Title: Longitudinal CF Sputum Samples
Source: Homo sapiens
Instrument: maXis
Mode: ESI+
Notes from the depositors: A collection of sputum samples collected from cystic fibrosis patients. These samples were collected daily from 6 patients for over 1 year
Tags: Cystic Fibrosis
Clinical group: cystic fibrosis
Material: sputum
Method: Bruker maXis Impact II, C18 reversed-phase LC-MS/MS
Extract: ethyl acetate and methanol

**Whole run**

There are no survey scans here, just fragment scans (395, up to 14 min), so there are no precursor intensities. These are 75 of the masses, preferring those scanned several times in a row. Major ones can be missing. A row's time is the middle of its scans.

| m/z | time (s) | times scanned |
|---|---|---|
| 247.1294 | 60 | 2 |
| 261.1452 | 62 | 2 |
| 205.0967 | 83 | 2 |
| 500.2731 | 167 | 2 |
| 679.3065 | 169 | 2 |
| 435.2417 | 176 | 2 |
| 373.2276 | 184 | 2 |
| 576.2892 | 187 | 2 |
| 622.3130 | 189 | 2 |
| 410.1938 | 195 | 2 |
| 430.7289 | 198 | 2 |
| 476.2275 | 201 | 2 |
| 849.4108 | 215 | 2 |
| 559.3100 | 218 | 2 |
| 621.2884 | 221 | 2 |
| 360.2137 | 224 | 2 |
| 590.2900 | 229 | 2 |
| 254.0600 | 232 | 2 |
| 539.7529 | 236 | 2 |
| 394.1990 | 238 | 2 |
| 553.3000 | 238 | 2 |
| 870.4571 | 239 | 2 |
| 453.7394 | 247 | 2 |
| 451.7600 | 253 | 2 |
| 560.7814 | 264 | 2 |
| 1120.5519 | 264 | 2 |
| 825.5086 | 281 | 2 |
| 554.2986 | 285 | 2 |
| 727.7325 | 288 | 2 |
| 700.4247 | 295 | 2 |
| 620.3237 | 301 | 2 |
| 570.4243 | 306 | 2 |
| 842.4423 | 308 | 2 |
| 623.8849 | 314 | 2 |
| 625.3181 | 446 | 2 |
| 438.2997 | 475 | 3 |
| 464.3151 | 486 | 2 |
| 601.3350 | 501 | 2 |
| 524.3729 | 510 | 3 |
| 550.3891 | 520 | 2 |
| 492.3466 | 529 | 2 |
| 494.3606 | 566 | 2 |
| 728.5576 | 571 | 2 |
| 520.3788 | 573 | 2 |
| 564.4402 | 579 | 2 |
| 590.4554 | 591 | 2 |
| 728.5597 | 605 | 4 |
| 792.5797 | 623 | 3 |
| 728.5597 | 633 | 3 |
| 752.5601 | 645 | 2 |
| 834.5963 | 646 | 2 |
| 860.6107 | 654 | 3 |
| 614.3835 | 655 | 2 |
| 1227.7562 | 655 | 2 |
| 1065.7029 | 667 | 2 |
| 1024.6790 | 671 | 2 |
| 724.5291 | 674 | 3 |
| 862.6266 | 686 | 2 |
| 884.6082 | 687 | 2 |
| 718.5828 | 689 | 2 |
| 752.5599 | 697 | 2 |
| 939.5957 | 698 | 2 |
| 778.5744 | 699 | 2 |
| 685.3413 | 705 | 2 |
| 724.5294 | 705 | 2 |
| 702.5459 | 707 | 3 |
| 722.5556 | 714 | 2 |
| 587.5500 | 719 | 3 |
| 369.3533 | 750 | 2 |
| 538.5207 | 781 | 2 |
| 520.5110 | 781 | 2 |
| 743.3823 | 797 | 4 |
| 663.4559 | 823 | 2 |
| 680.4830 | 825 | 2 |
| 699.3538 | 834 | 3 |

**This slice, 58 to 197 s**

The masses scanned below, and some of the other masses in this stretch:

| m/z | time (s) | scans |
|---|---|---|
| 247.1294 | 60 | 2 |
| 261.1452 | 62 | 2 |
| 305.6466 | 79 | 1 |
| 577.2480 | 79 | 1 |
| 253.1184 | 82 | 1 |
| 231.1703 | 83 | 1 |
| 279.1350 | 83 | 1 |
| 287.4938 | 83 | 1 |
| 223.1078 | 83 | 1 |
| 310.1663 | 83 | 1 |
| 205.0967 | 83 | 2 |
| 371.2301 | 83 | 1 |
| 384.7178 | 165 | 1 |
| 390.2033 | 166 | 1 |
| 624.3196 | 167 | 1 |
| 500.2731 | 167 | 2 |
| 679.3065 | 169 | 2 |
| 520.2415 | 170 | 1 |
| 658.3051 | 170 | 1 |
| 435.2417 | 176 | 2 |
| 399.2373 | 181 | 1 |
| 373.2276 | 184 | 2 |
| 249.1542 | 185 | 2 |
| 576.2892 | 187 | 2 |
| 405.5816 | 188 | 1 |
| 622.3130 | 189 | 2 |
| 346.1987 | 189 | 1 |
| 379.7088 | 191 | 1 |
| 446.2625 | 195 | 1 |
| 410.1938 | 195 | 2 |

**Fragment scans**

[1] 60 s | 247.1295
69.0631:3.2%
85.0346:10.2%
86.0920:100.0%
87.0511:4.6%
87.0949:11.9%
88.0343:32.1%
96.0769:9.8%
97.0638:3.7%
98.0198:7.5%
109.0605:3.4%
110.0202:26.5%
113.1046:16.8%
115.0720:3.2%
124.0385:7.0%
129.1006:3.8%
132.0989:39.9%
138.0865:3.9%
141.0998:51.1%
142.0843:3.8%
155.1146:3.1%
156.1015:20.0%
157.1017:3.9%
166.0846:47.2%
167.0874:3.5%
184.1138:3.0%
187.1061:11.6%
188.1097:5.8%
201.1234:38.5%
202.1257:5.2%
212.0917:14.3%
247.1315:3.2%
Ion formula C10H19N2O5+; adduct and structure open. This scan alone may not settle the call.

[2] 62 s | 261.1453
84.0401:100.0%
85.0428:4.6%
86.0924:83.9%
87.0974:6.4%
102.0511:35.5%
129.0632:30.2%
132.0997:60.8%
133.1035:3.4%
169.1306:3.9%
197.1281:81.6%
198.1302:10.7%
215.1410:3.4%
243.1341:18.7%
Ion formula C11H21N2O5+; adduct and structure open. This scan alone may not settle the call.

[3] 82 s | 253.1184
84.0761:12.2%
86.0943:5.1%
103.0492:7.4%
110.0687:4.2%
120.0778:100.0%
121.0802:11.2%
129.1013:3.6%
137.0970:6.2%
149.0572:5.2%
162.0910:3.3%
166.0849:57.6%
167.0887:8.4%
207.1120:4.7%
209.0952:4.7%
Tentatively Ser-phe, NC(CO)C(=O)NC(Cc1ccccc1)C(=O)O or a related isomer (C12H16N2O4, [M+H]+). Confidence 0.67. Likely class: Carboxylic acids and derivatives.
Peak assignments: 207.1120 C11H15N2O2+ loss of CH2O2; 103.0492 C3H7N2O2+

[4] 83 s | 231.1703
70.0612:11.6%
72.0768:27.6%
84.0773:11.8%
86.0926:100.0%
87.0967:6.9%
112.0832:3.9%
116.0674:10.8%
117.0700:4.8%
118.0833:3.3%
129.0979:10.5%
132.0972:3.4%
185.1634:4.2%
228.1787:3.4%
Likely formula C11H22N2O3 ([M+H]+, ion C11H23N2O3+). Much of the strong signal is not assigned to this ion.

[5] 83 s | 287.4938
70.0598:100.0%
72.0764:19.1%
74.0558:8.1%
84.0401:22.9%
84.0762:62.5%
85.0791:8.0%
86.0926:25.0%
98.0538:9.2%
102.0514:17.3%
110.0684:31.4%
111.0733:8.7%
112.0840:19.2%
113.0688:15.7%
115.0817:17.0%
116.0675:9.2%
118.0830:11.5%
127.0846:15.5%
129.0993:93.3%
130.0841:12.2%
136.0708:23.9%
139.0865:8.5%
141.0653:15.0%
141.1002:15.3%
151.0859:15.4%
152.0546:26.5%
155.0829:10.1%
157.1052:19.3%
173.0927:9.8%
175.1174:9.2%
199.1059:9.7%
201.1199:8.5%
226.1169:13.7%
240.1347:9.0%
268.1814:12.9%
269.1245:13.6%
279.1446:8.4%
No formula scored well. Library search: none.

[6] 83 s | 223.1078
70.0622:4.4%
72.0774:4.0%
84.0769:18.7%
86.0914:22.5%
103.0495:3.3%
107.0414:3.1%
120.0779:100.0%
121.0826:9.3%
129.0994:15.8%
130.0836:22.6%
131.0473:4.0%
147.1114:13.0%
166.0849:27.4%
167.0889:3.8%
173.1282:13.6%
Ion formula C11H15N2O3+; adduct and structure open. This scan alone may not settle the call.

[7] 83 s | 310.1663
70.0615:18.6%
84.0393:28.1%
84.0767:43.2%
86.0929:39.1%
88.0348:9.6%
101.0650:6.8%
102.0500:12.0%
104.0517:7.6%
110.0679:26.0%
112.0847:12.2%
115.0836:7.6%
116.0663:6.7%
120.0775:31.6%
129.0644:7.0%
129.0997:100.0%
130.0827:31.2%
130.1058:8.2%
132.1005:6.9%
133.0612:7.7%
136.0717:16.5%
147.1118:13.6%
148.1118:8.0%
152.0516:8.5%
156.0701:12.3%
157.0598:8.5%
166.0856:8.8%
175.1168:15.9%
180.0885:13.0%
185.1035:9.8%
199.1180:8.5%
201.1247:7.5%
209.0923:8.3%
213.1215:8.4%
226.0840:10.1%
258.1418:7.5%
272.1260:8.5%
Small ions: 148.1118 C10H14N+. No formula scored well. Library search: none.

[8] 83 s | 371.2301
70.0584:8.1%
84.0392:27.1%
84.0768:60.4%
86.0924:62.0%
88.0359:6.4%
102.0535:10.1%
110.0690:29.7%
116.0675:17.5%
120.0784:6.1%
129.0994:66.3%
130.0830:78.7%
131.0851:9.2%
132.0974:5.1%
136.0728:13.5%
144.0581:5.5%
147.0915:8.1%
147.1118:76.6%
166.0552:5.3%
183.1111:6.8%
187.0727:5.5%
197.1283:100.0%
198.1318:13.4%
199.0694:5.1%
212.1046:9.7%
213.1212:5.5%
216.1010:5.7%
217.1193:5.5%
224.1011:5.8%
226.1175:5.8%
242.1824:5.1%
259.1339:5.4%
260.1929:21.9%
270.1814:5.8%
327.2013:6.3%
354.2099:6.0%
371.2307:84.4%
Ion formula C17H31N4O5+; adduct and structure open. This scan alone may not settle the call.

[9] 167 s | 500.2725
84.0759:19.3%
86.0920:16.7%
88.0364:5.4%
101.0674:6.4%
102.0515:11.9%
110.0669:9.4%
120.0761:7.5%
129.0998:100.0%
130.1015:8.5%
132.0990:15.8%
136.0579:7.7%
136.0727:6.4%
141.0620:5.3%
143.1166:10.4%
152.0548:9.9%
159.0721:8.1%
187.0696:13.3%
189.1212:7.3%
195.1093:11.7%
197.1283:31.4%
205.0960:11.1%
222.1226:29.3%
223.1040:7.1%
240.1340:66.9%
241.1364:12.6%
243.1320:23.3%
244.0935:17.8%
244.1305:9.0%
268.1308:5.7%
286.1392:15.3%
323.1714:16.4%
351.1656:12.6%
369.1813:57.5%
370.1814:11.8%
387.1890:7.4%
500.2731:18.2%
Best ion formula, uncertain: C22H38N5O8+. This scan alone may not settle the call. Confidence 0.86.
Peak assignments: 500.2731 C22H38N5O8+ (precursor); 369.1813 C21H25N2O4+; 351.1656 C16H23N4O5+; 286.1392 C12H20N3O5+; 244.0935 C9H14N3O5+; 243.1320 C9H17N5O3+•; 240.1340 C11H18N3O3+; 223.1040 C6H15N4O5+; 222.1226 C11H16N3O2+; 205.0960 C11H13N2O2+; 197.1283 C10H17N2O2+; 195.1093 C5H15N4O4+; 187.0696 C5H9N5O3+•; 152.0548 C4H10NO5+; 120.0761 C3H10N3O2+

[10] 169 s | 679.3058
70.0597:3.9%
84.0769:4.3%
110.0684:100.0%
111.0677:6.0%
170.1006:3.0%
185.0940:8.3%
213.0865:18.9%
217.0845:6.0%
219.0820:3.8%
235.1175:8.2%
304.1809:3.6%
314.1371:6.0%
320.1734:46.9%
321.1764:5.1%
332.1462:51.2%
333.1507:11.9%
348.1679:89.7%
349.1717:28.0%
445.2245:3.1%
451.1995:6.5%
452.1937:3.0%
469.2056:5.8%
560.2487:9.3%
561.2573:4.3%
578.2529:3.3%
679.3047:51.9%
Best ion formula, uncertain: C29H43N8O11+. Confidence 0.65.
Peak assignments: 679.3047 C29H43N8O11+ (precursor); 213.0865 C9H13N2O4+
Ranked candidates for C29H42N8O11 [M+H]+: CC(C)C(NC(=O)C1CCC(=O)N1)C(=O)NC(Cc1cnc[nH]1)C(=O)N1CCCC1C(=O)NC(CC(=O)O)C(=O)NC(C(=O)O)C(C)O (in silico) 0.11; other 0.89

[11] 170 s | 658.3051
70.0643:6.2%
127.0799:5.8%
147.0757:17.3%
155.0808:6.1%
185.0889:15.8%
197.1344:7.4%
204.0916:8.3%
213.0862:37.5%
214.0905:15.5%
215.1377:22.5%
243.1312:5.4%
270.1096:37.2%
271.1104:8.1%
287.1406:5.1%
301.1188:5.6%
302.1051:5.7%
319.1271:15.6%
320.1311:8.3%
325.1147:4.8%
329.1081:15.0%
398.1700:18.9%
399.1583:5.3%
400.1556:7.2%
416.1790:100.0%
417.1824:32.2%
Tentatively CC(C)CC(NC(=O)C(N)CCC(=O)O)C(=O)N1CCCC1C(=O)NC(CC(=O)O)C(=O)NCC(=O)NC(CCC(N)=O)C(=O)O or a related isomer (C27H43N7O12, [M+H]+). Confidence 0.51. Likely class: Polypeptides.
Peak assignments: 325.1147 C13H17N4O6+; 213.0862 C9H13N2O4+; 155.0808 C7H11N2O2+; 147.0757 C5H11N2O3+; 70.0643 C4H8N+
Ranked candidates for C27H43N7O12 [M+H]+: CC(C)CC(NC(=O)C(N)CCC(=O)O)C(=O)N1CCCC1C(=O)NC(CC(=O)O)C(=O)NCC(=O)NC(CCC(N)=O)C(=O)O 0.13; CCC(C)C(NC(=O)C(N)CCC(=O)O)C(=O)N1CCCC1C(=O)NC(CC(=O)O)C(=O)NCC(=O)NC(CCC(N)=O)C(=O)O (in silico) 0.06; other 0.81

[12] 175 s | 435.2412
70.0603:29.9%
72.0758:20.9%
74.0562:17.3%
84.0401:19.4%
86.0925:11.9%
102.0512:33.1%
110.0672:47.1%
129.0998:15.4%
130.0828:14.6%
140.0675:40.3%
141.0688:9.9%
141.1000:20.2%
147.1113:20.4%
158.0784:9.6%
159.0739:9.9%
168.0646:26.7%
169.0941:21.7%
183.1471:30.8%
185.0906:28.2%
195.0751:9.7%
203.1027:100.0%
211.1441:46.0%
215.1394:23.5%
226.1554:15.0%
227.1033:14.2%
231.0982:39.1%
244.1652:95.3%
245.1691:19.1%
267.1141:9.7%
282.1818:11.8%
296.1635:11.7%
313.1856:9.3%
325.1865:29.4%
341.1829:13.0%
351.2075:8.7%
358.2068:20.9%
Reads as magnesium adduct ion (MgC15H38N3O8Na+). Confidence 0.59.

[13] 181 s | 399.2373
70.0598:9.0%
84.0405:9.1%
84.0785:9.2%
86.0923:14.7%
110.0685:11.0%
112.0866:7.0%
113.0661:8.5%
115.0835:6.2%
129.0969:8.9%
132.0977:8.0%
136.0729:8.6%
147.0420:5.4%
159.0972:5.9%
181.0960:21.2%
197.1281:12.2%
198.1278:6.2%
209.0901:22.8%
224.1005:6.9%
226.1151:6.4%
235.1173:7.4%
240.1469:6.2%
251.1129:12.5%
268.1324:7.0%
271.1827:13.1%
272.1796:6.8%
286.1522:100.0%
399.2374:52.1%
Likely formula C17H30N6O5 ([M+H]+, ion C17H31N6O5+). This scan alone may not settle the call. Confidence 0.70.
Peak assignments: 399.2374 C17H31N6O5+ (precursor); 251.1129 C11H15N4O3+; 235.1173 C11H15N4O2+; 226.1151 C5H16N5O5+; 209.0901 C8H11N5O2+•; 198.1278 C14H16N+; 197.1281 C10H17N2O2+; 112.0866 C5H10N3+

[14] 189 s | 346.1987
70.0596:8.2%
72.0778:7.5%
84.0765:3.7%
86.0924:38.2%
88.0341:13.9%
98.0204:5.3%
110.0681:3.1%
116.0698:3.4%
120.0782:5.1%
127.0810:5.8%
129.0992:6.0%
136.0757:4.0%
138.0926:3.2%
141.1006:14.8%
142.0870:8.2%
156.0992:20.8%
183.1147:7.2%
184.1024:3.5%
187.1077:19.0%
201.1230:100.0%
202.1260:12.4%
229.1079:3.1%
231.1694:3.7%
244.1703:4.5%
Likely formula C15H27N3O6 ([M+H]+, ion C15H28N3O6+). Confidence 0.98.
Peak assignments: 201.1230 C9H17N2O3+; 187.1077 C8H15N2O3+; 142.0870 C7H12NO2+
Ranked candidates for C15H27N3O6 [M+H]+: Asp-Ile-Val, CCC(C)C(NC(=O)C(N)CC(=O)O)C(=O)NC(C(=O)O)C(C)C 0.15; Asp-Leu-Val, CC(C)CC(NC(=O)C(N)CC(=O)O)C(=O)NC(C(=O)O)C(C)C 0.12; other 0.73

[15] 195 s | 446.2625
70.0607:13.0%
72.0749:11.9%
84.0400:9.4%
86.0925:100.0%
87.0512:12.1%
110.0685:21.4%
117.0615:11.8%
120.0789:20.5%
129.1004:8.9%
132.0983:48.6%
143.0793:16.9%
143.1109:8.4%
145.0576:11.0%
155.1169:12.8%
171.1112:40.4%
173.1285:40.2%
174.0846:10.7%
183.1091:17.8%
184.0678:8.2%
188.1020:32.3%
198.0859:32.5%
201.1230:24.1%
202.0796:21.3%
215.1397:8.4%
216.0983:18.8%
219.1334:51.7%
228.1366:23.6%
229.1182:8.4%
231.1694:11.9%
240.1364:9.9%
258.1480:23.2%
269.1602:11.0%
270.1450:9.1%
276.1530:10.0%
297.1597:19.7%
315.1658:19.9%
Best ion formula, uncertain: C19H36N5O7+. Confidence 0.69.
Peak assignments: 315.1658 C13H23N4O5+; 297.1597 C18H21N2O2+; 270.1450 C12H20N3O4+; 258.1480 C16H20NO2+; 231.1694 C11H23N2O3+; 229.1182 C10H17N2O4+; 219.1334 C9H19N2O4+; 216.0983 C8H14N3O4+; 215.1397 C10H19N2O3+; 201.1230 C9H17N2O3+; 198.0859 C8H12N3O3+; 188.1020 C7H14N3O3+; 183.1091 C4H15N4O4+; 173.1285 C8H17N2O2+; 155.1169 C8H15N2O+

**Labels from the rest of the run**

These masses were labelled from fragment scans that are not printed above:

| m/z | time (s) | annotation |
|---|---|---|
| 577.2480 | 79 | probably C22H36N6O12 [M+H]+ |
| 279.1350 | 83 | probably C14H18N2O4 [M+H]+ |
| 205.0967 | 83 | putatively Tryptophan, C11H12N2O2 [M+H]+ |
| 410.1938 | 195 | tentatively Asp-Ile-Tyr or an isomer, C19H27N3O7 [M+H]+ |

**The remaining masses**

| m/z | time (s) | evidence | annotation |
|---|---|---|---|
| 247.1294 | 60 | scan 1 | probably C10H19N2O5+ |
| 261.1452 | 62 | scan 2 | probably C11H21N2O5+ |
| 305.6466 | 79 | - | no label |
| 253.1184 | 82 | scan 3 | tentatively Ser-phe or an isomer, C12H16N2O4 [M+H]+ |
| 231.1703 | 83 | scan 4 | probably C11H22N2O3 [M+H]+ (the spectrum may be mixed) |
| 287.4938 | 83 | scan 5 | no label |
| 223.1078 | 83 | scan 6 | probably C11H15N2O3+ |
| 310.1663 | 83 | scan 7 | no label |
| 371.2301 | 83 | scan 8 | probably C17H31N4O5+ |
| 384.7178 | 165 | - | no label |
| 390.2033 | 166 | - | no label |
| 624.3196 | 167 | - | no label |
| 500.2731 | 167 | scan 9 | tentatively C22H38N5O8+ |
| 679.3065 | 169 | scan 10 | tentatively C29H43N8O11+ |
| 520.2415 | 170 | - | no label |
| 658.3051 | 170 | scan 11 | tentatively CC(C)CC(NC(=O)C(N)CCC(=O)O)C(=O)N1CCCC1C(=O)NC(CC(=O)O)C(=O)NCC(=O)NC(CCC(N)=O)C(=O)O or an isomer, C27H43N7O12 [M+H]+ |
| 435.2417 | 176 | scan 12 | probably a magnesium adduct ion |
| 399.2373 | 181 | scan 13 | probably C17H30N6O5 [M+H]+ |
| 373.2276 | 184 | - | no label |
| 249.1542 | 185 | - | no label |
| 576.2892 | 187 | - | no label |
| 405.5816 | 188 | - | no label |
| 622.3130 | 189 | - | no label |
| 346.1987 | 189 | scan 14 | probably C15H27N3O6 [M+H]+ |
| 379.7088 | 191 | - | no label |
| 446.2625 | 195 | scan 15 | tentatively C19H36N5O7+ |